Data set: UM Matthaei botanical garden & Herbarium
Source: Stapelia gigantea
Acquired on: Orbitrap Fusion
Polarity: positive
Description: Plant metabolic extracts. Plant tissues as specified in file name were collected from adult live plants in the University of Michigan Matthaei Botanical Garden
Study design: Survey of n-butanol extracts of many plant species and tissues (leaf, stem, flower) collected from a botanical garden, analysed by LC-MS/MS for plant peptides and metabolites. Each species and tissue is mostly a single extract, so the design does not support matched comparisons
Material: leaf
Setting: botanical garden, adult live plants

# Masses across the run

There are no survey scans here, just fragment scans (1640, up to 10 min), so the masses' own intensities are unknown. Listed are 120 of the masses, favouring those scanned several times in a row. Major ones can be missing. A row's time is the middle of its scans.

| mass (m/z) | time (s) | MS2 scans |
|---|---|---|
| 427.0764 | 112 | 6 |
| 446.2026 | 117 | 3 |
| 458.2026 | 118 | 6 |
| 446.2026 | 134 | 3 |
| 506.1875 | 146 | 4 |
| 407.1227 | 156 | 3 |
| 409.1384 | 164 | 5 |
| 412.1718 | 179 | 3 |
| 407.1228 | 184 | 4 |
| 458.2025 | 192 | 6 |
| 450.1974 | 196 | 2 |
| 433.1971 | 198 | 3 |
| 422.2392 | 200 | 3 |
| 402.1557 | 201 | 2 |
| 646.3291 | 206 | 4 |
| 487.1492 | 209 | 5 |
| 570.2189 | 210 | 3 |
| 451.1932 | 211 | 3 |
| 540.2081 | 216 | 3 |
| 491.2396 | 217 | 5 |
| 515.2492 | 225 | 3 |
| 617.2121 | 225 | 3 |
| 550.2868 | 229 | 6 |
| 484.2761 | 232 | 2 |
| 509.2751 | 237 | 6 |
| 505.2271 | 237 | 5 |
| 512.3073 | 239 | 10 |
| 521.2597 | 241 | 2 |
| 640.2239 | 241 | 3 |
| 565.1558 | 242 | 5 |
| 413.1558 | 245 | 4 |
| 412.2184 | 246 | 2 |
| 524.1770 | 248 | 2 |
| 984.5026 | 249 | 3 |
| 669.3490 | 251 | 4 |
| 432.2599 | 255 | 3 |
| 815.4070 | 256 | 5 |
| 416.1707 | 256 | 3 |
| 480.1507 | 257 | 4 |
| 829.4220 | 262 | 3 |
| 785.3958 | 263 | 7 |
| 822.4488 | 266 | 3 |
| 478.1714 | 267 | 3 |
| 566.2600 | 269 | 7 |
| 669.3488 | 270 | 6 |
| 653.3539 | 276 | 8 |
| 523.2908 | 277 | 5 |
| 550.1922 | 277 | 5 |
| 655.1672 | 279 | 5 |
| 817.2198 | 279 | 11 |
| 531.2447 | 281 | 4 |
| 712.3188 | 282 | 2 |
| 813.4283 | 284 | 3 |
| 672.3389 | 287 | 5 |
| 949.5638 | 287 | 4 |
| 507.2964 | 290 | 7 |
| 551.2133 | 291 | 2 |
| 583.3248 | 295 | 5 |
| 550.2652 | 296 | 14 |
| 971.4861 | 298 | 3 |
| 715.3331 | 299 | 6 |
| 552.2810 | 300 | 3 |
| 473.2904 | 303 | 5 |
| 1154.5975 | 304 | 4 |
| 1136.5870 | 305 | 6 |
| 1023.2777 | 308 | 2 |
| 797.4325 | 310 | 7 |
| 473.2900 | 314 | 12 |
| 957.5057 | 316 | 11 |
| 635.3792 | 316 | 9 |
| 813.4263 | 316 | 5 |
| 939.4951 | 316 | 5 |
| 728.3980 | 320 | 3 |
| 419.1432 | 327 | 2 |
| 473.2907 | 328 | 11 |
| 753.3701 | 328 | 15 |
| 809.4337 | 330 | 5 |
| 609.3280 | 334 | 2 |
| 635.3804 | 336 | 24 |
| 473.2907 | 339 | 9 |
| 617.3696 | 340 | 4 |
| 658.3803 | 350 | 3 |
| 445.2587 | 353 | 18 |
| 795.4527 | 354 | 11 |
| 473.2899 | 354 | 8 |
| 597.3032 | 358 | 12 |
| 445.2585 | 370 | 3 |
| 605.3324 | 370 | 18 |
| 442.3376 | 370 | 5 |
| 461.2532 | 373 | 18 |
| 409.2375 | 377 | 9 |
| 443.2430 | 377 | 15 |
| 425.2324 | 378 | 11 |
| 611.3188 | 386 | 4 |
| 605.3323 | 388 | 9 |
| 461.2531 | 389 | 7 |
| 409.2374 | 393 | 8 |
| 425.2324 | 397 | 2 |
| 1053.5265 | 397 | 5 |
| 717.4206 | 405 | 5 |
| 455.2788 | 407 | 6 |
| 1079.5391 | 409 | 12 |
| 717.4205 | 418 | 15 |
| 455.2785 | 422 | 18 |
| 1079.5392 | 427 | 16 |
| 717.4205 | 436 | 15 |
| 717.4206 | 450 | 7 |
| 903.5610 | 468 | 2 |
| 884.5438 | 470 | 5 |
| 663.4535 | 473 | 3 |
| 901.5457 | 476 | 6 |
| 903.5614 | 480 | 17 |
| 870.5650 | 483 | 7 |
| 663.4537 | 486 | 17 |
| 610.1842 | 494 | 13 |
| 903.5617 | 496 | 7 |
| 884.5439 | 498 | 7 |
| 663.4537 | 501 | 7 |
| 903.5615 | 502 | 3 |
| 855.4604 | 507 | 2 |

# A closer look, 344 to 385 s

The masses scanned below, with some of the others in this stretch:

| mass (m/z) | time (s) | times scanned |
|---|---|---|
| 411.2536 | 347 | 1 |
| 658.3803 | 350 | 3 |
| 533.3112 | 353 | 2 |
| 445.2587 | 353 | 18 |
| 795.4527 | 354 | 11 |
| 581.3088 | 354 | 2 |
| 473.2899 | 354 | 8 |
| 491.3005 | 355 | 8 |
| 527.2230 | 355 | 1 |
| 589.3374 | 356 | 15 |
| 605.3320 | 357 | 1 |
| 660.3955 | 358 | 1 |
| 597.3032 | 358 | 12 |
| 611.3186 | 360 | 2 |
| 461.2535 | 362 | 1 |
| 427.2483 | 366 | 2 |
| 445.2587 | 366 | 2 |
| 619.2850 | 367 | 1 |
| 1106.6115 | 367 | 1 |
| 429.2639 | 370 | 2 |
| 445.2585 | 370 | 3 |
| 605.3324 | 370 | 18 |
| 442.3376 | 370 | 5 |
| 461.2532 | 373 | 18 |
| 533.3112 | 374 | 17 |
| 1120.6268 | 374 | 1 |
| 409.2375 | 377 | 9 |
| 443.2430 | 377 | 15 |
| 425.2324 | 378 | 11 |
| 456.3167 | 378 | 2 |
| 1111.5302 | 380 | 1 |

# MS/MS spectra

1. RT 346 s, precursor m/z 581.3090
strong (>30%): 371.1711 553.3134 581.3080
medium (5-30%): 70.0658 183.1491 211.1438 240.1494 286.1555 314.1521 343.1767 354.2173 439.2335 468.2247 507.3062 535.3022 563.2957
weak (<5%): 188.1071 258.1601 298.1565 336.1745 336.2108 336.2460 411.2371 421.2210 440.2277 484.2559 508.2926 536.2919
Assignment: Ion formula probably C30H41N6O6+.
Peaks: 581.3080: C30H41N6O6+ precursor; 563.2957: C30H39N6O5+ (H2O lost); 553.3134: C29H41N6O5+ (CO lost); 535.3022: C29H39N6O4+ (CH2O2 lost); 468.2247: C24H30N5O5+; 439.2335: C24H31N4O4+; 371.1711: C19H23N4O4+; 354.2173: C21H28N3O2+; 343.1767: C18H23N4O3+; 286.1555: C16H20N3O2+; 240.1494: C15H18N3+; 211.1438: C11H19N2O2+; 183.1491: C10H19N2O+; 70.0658: C4H8N+

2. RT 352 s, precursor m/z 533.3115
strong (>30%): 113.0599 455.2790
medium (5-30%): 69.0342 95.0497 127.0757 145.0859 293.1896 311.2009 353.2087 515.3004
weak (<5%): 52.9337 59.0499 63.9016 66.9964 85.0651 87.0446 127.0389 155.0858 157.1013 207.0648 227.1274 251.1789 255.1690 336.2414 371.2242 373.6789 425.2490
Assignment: C30H45O8+; most likely C30H44O8 as [M+H]+. No structure assigned.
Peaks: 515.3004: C30H43O7+ (H2O lost); 455.2790: C28H39O5+ (C2H6O3 lost); 311.2009: C21H27O2+; 293.1896: C21H25O+; 207.0648: C11H11O4+; 155.0858: C12H11+; 145.0859: C7H13O3+; 127.0757: C7H11O2+; 113.0599: C6H9O2+; 95.0497: C6H7O+; 69.0342: C4H5O+; 59.0499: C3H7O+

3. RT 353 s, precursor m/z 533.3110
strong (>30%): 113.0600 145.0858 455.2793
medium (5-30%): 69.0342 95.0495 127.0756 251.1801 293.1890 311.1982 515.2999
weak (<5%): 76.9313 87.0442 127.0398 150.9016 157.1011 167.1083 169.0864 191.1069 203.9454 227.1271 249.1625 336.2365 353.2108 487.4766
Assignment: C30H45O8+; most likely C30H44O8 as [M+H]+. No structure assigned. Class: Steroids and steroid derivatives.
Peaks: 515.2999: C30H43O7+ (H2O lost); 455.2793: C28H39O5+ (C2H6O3 lost); 353.2108: C23H29O3+; 293.1890: C21H25O+; 251.1801: C19H23+; 227.1271: C12H19O4+; 157.1011: C12H13+; 145.0858: C7H13O3+; 127.0756: C7H11O2+; 113.0600: C6H9O2+; 95.0495: C6H7O+; 69.0342: C4H5O+

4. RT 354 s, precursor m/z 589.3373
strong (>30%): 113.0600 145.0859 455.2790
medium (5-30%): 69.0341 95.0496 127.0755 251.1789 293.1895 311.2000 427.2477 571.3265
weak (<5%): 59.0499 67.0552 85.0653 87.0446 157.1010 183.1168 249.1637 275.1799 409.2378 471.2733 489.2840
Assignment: The ion is C33H49O9+. Class: Steroids and steroid derivatives.
Peaks: 571.3265: C33H47O8+ (H2O lost); 455.2790: C28H39O5+; 427.2477: C26H35O5+; 311.2000: C21H27O2+; 293.1895: C21H25O+; 251.1789: C19H23+; 145.0859: C7H13O3+; 127.0755: C7H11O2+; 113.0600: C6H9O2+; 95.0496: C6H7O+; 69.0341: C4H5O+

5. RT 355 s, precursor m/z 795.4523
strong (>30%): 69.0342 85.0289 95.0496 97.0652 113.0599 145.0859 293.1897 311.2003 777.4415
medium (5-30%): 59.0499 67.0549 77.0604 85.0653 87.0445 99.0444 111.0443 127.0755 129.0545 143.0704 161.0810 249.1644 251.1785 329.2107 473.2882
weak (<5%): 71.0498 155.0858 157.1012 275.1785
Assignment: C42H67O14+; most likely C42H66O14 as [M+H]+. No structure assigned.
Peaks: 777.4415: C42H65O13+ (H2O lost); 473.2882: C28H41O6+; 329.2107: C21H29O3+; 311.2003: C21H27O2+; 293.1897: C21H25O+; 275.1785: C21H23+; 251.1785: C19H23+; 249.1644: C19H21+; 161.0810: C7H13O4+; 157.1012: C12H13+; 155.0858: C12H11+; 145.0859: C7H13O3+; 143.0704: C7H11O3+; 129.0545: C6H9O3+; 127.0755: C7H11O2+; 113.0599: C6H9O2+; 111.0443: C6H7O2+; 99.0444: C5H7O2+; 97.0652: C6H9O+; 95.0496: C6H7O+; 87.0445: C4H7O2+; 85.0653: C5H9O+; 85.0289: C4H5O2+; 77.0604: C3H9O2+; 71.0498: C4H7O+; 69.0342: C4H5O+; 67.0549: C5H7+; 59.0499: C3H7O+
Ranked candidates for C42H66O14 [M+H]+: Tenacissoside H, CCC(C)C(=O)OC1C2C3(C)CCC(OC4CC(OC)C(OC5OC(C)C(O)C(OC)C5O)C(C)O4)CC3CCC23OC32CCC(C(C)=O)C2(C)C1OC(C)=O (0.29); COC1CC(OC2CCC3(C)C(=CCC45OC(C)C6CCC(=O)C6(C)C(CC43)O5)C2)OC(C)C1OC1CC(OC)C(OC2OC(C)C(O)C(OC)C2O)C(C)O1 (0.05); CCC(C)C(=O)OC1C(OC(C)=O)C2C3(C)CCC(OC4CC(OC)C(OC5OC(C)C(O)C(OC)C5O)C(C)O4)CC3CCC23OC32CCC(C(C)=O)C12C (0.04); other (0.62)

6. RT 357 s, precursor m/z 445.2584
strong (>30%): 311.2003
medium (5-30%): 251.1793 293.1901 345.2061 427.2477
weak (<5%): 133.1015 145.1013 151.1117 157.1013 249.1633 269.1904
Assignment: The ion is C26H37O6+.
Peaks: 427.2477: C26H35O5+ (H2O lost); 345.2061: C21H29O4+; 311.2003: C21H27O2+; 293.1901: C21H25O+; 251.1793: C19H23+

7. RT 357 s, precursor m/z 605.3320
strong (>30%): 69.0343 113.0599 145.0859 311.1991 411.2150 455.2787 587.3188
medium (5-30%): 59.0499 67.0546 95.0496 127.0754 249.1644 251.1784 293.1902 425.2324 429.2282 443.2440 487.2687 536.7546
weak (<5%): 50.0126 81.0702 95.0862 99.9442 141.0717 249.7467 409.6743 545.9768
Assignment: C33H49O10+; most likely C33H48O10 as [M+H]+. No structure assigned.
Peaks: 487.2687: C28H39O7+; 455.2787: C28H39O5+; 443.2440: C26H35O6+; 429.2282: C25H33O6+; 425.2324: C26H33O5+; 411.2150: C25H31O5+; 293.1902: C21H25O+; 251.1784: C19H23+; 249.1644: C19H21+; 145.0859: C7H13O3+; 127.0754: C7H11O2+; 113.0599: C6H9O2+; 95.0496: C6H7O+; 81.0702: C6H9+; 69.0343: C4H5O+; 67.0546: C5H7+; 59.0499: C3H7O+

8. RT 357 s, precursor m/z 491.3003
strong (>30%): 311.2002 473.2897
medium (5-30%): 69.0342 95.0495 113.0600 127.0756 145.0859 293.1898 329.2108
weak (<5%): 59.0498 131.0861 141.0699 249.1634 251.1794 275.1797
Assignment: The ion is C28H43O7+. Class: Steroids and steroid derivatives.
Peaks: 473.2897: C28H41O6+ (H2O lost); 329.2108: C21H29O3+; 311.2002: C21H27O2+; 145.0859: C7H13O3+; 127.0756: C7H11O2+; 113.0600: C6H9O2+; 95.0495: C6H7O+; 69.0342: C4H5O+

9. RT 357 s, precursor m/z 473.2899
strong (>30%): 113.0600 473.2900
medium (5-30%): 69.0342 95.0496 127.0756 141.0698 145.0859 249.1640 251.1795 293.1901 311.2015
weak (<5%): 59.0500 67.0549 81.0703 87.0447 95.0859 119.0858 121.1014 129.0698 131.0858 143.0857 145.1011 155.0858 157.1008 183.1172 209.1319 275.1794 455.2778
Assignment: The ion is C28H41O6+.
Peaks: 473.2900: C28H41O6+ precursor; 455.2778: C28H39O5+ (H2O lost); 311.2015: C21H27O2+; 293.1901: C21H25O+; 251.1795: C19H23+; 249.1640: C19H21+; 209.1319: C16H17+; 183.1172: C14H15+; 157.1008: C12H13+; 155.0858: C12H11+; 145.1011: C11H13+; 145.0859: C7H13O3+; 143.0857: C11H11+; 141.0698: C11H9+; 131.0858: C10H11+; 129.0698: C10H9+; 127.0756: C7H11O2+; 121.1014: C9H13+; 119.0858: C9H11+; 113.0600: C6H9O2+; 95.0859: C7H11+; 95.0496: C6H7O+; 87.0447: C4H7O2+; 81.0703: C6H9+; 69.0342: C4H5O+; 67.0549: C5H7+; 59.0500: C3H7O+

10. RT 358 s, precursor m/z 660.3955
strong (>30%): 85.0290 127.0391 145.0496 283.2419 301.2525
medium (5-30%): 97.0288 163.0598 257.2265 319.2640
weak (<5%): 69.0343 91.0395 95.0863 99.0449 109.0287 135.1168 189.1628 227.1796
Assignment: C33H58NO12+; most likely C33H54O12 as [M+NH4]+. No structure assigned.
Peaks: 319.2640: C21H35O2+; 301.2525: C21H33O+; 283.2419: C21H31+; 257.2265: C19H29+; 163.0598: C6H11O5+; 145.0496: C6H9O4+; 127.0391: C6H7O3+; 97.0288: C5H5O2+; 91.0395: C3H7O3+; 85.0290: C4H5O2+

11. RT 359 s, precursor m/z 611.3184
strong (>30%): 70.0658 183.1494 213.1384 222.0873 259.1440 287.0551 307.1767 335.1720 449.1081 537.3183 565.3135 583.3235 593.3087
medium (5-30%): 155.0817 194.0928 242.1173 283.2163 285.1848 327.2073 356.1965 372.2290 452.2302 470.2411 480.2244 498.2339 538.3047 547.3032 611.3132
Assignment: Mass differences fit H2O to 593.3087, CO to 583.3235, CH2O2 to 565.3135, C2H2O3 to 537.3183. Small ions: 155.0817 C7H11N2O2+, 70.0658 C4H8N+. Candidate ion formulas, none certain: C31H43N6O7+ 0.21.

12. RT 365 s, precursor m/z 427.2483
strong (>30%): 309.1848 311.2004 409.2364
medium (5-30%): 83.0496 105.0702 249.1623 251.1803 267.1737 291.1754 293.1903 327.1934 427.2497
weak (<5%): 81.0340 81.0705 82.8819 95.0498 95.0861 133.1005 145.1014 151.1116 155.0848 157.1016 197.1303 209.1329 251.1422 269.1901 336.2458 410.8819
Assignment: The ion is C26H35O5+.
Peaks: 427.2497: C26H35O5+ precursor; 409.2364: C26H33O4+ (H2O lost); 311.2004: C21H27O2+; 309.1848: C21H25O2+; 293.1903: C21H25O+; 291.1754: C21H23O+; 267.1737: C19H23O+; 251.1803: C19H23+; 157.1016: C12H13+; 145.1014: C11H13+; 105.0702: C8H9+; 95.0498: C6H7O+; 83.0496: C5H7O+

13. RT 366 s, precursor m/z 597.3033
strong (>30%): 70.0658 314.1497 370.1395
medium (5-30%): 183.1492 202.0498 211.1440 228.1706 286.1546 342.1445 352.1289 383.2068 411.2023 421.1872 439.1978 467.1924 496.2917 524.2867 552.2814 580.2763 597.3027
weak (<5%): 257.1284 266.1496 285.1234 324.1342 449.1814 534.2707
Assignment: C30H41N6O7+; most likely C30H40N6O7 as [M+H]+. No structure assigned.
Peaks: 597.3027: C30H41N6O7+ precursor; 580.2763: C30H38N5O7+ (NH3 lost); 552.2814: C29H38N5O6+ (CH3NO lost); 524.2867: C28H38N5O5+ (C2H3NO2 lost); 496.2917: C27H38N5O4+; 467.1924: C24H27N4O6+; 439.1978: C23H27N4O5+; 421.1872: C23H25N4O4+; 411.2023: C22H27N4O4+; 370.1395: C19H20N3O5+; 352.1289: C19H18N3O4+; 342.1445: C18H20N3O4+; 314.1497: C17H20N3O3+; 286.1546: C16H20N3O2+; 228.1706: C11H22N3O2+; 211.1440: C11H19N2O2+; 202.0498: C11H8NO3+; 183.1492: C10H19N2O+; 70.0658: C4H8N+

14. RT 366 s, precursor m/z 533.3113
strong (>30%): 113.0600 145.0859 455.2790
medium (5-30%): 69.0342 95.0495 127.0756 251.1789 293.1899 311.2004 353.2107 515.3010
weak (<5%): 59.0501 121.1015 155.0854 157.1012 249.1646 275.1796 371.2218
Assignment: The ion is C30H45O8+. Class: Steroids and steroid derivatives.
Peaks: 515.3010: C30H43O7+ (H2O lost); 455.2790: C28H39O5+ (C2H6O3 lost); 353.2107: C23H29O3+; 311.2004: C21H27O2+; 293.1899: C21H25O+; 251.1789: C19H23+; 145.0859: C7H13O3+; 127.0756: C7H11O2+; 113.0600: C6H9O2+; 95.0495: C6H7O+; 69.0342: C4H5O+

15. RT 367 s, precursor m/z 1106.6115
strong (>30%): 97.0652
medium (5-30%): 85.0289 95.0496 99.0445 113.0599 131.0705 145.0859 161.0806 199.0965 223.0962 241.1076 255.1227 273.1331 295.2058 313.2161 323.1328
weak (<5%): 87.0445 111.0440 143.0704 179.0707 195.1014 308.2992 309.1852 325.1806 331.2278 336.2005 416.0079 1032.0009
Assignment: C54H92NO22+; most likely C54H88O22 as [M+NH4]+. No structure assigned.
Peaks: 325.1806: C21H25O3+; 323.1328: C13H23O9+; 313.2161: C21H29O2+; 295.2058: C21H27O+; 273.1331: C13H21O6+; 255.1227: C13H19O5+; 241.1076: C12H17O5+; 223.0962: C12H15O4+; 199.0965: C10H15O4+; 161.0806: C7H13O4+; 145.0859: C7H13O3+; 131.0705: C6H11O3+; 113.0599: C6H9O2+; 111.0440: C6H7O2+; 99.0445: C5H7O2+; 97.0652: C6H9O+; 95.0496: C6H7O+; 85.0289: C4H5O2+

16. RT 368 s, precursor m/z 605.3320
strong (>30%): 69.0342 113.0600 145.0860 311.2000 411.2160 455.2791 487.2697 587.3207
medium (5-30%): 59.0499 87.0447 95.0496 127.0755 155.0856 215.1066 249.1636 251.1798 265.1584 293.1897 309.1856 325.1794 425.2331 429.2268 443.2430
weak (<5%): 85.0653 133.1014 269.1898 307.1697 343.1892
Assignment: C33H49O10+; most likely C33H48O10 as [M+H]+. No structure assigned.
Peaks: 587.3207: C33H47O9+ (H2O lost); 487.2697: C28H39O7+; 455.2791: C28H39O5+; 443.2430: C26H35O6+; 429.2268: C25H33O6+; 425.2331: C26H33O5+; 411.2160: C25H31O5+; 343.1892: C21H27O4+; 325.1794: C21H25O3+; 311.2000: C21H27O2+; 309.1856: C21H25O2+; 307.1697: C21H23O2+; 293.1897: C21H25O+; 269.1898: C19H25O+; 265.1584: C19H21O+; 251.1798: C19H23+; 249.1636: C19H21+; 215.1066: C14H15O2+; 155.0856: C12H11+; 145.0860: C7H13O3+; 127.0755: C7H11O2+; 113.0600: C6H9O2+; 95.0496: C6H7O+; 87.0447: C4H7O2+; 85.0653: C5H9O+; 69.0342: C4H5O+; 59.0499: C3H7O+

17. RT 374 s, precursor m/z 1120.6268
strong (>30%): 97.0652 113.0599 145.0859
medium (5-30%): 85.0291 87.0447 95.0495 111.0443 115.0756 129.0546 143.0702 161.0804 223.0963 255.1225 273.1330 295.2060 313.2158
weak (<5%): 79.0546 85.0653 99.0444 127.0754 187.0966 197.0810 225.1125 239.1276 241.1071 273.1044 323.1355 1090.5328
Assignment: C55H94NO22+; most likely C55H90O22 as [M+NH4]+. No structure assigned. Class: Steroids and steroid derivatives.
Peaks: 313.2158: C21H29O2+; 295.2060: C21H27O+; 273.1330: C13H21O6+; 255.1225: C13H19O5+; 225.1125: C12H17O4+; 223.0963: C12H15O4+; 161.0804: C7H13O4+; 145.0859: C7H13O3+; 143.0702: C7H11O3+; 129.0546: C6H9O3+; 115.0756: C6H11O2+; 113.0599: C6H9O2+; 111.0443: C6H7O2+; 97.0652: C6H9O+; 95.0495: C6H7O+; 87.0447: C4H7O2+; 85.0291: C4H5O2+; 79.0546: C6H7+
Ranked candidates for C55H90O22 [M+NH4]+: COC1CC(OC2CCC3(C)C(=CCC4C3C(OC(C)=O)C(OC(=O)CC(C)C)C3(C)C(C(C)O)CCC43O)C2)OC(C)C1OC1CC(OC)C(OC2OC(C)C(OC3OC(CO)C(O)C(O)C3O)C(OC)C2O)C(C)O1 (in silico) (0.07); COC1CC(OC2CCC3(C)C(=CCC4C3CC(O)C3(C)C(C(C)=O)CCC43O)C2)OC(C)C1OC1CC(OC)C(OC2CC(OC)C(OC3OC(C)C(OC4OC(CO)C(O)C(O)C4O)C(OC)C3O)C(C)O2)C(C)O1 (in silico) (0.03); other (0.90)

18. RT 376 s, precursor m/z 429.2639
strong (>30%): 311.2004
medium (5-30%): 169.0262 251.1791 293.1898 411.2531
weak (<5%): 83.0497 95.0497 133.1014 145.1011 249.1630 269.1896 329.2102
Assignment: The ion is C26H37O5+. Class: Steroids and steroid derivatives.
Peaks: 411.2531: C26H35O4+ (H2O lost); 311.2004: C21H27O2+; 293.1898: C21H25O+; 251.1791: C19H23+

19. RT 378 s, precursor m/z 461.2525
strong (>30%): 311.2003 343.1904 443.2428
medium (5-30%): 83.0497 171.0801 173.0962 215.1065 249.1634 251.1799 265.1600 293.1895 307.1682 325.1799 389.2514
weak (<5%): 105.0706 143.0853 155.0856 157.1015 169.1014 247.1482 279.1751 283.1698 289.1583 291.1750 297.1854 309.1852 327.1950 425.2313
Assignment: C26H37O7+; most likely C26H36O7 as [M+H]+. No structure assigned.
Peaks: 443.2428: C26H35O6+ (H2O lost); 425.2313: C26H33O5+ (2 H2O lost); 343.1904: C21H27O4+; 327.1950: C21H27O3+; 325.1799: C21H25O3+; 311.2003: C21H27O2+; 297.1854: C20H25O2+; 293.1895: C21H25O+; 283.1698: C19H23O2+; 279.1751: C20H23O+; 265.1600: C19H21O+; 251.1799: C19H23+; 249.1634: C19H21+; 247.1482: C19H19+; 215.1065: C14H15O2+; 173.0962: C12H13O+; 171.0801: C12H11O+; 155.0856: C12H11+; 143.0853: C11H11+; 83.0497: C5H7O+

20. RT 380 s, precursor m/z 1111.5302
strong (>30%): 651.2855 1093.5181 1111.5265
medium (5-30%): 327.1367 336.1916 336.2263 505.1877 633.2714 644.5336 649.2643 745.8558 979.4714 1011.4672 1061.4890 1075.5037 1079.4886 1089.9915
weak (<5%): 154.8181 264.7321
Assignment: Ion formula probably C53H84NaO23+.
Peaks: 1111.5265: C53H84NaO23+ precursor; 1093.5181: C53H82NaO22+ (H2O lost); 633.2714: C27H46NaO15+

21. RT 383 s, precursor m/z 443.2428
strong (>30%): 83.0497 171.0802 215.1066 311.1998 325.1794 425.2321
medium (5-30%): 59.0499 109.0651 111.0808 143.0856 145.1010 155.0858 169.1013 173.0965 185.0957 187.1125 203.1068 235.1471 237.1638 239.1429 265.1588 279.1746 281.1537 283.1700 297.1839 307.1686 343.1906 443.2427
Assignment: Elutes with scan 19, and the two masses fit one molecule, C26H36O7, as [M+H]+ there and [M+H-H2O]+ here. That would make the ion C26H35O6+.
Peaks: 443.2427: C26H35O6+ precursor; 425.2321: C26H33O5+ (H2O lost); 343.1906: C21H27O4+; 325.1794: C21H25O3+; 311.1998: C21H27O2+; 307.1686: C21H23O2+; 297.1839: C20H25O2+; 283.1700: C19H23O2+; 281.1537: C19H21O2+; 279.1746: C20H23O+; 265.1588: C19H21O+; 239.1429: C17H19O+; 237.1638: C18H21+; 215.1066: C14H15O2+; 203.1068: C13H15O2+; 187.1125: C13H15O+; 185.0957: C13H13O+; 173.0965: C12H13O+; 171.0802: C12H11O+; 169.1013: C13H13+; 155.0858: C12H11+; 145.1010: C11H13+; 143.0856: C11H11+; 111.0808: C7H11O+; 109.0651: C7H9O+; 83.0497: C5H7O+; 59.0499: C3H7O+

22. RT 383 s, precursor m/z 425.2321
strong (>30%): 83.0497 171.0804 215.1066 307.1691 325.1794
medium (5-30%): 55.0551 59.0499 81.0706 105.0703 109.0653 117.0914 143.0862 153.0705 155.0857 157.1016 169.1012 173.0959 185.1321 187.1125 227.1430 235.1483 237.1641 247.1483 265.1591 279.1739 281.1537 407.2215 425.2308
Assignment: Appears at about the same time as scan 19, and together they fit one molecule, C26H36O7, as [M+H]+ there and [M+H-2H2O]+ here. That would make the ion C26H33O5+.
Peaks: 425.2308: C26H33O5+ precursor; 407.2215: C26H31O4+ (H2O lost); 325.1794: C21H25O3+; 307.1691: C21H23O2+; 281.1537: C19H21O2+; 279.1739: C20H23O+; 265.1591: C19H21O+; 247.1483: C19H19+; 237.1641: C18H21+; 235.1483: C18H19+; 227.1430: C16H19O+; 215.1066: C14H15O2+; 187.1125: C13H15O+; 185.1321: C14H17+; 173.0959: C12H13O+; 171.0804: C12H11O+; 169.1012: C13H13+; 157.1016: C12H13+; 155.0857: C12H11+; 153.0705: C12H9+; 143.0862: C11H11+; 117.0914: C6H13O2+; 109.0653: C7H9O+; 105.0703: C8H9+; 83.0497: C5H7O+; 81.0706: C6H9+; 59.0499: C3H7O+; 55.0551: C4H7+

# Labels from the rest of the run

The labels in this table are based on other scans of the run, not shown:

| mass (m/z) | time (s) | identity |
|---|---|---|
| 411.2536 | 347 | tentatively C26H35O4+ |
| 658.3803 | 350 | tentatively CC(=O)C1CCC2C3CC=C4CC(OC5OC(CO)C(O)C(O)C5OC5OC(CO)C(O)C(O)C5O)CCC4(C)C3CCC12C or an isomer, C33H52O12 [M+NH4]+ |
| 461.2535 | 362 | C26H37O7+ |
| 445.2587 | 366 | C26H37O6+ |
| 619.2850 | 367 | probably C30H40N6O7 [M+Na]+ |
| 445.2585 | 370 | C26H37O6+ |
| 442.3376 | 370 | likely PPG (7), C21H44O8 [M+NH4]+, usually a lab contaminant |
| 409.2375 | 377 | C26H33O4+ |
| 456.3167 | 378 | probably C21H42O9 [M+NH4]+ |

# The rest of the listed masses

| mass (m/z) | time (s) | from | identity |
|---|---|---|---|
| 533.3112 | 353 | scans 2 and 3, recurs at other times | probably C30H44O8 [M+H]+ (perhaps background, or a peak's tail) |
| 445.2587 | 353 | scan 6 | C26H37O6+ |
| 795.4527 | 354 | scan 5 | probably C42H66O14 [M+H]+ |
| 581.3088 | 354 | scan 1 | tentatively C30H41N6O6+ |
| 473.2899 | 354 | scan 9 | C28H41O6+ |
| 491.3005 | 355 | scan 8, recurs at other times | C28H43O7+ (perhaps background, or a peak's tail) |
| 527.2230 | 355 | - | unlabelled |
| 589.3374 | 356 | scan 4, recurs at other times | C33H49O9+ (perhaps background, or a peak's tail) |
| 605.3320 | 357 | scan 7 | probably C33H48O10 [M+H]+ |
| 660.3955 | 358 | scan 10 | probably C33H54O12 [M+NH4]+ |
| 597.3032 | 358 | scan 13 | probably C30H40N6O7 [M+H]+ |
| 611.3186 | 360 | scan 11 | unlabelled |
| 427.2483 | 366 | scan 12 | C26H35O5+ |
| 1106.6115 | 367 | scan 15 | probably C54H88O22 [M+NH4]+ |
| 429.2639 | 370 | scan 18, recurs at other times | C26H37O5+ (perhaps background, or a peak's tail) |
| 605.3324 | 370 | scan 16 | probably C33H48O10 [M+H]+ |
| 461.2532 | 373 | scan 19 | probably C26H36O7 [M+H]+ |
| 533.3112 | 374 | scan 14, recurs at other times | C30H45O8+ (perhaps background, or a peak's tail) |
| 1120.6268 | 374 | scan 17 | probably C55H90O22 [M+NH4]+ |
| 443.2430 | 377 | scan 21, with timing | probably [M+H-H2O]+ of the molecule that gives 461.2532 (C26H36O7) |
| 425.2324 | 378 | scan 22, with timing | probably [M+H-2H2O]+ of the molecule that gives 461.2532 (C26H36O7) |
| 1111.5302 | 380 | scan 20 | tentatively C53H84NaO23+ |

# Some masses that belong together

- At 373 s, 3 masses probably come from one molecule, C26H36O7: 461.2532 [M+H]+, 443.2430 [M+H-H2O]+ and 425.2324 [M+H-2H2O]+.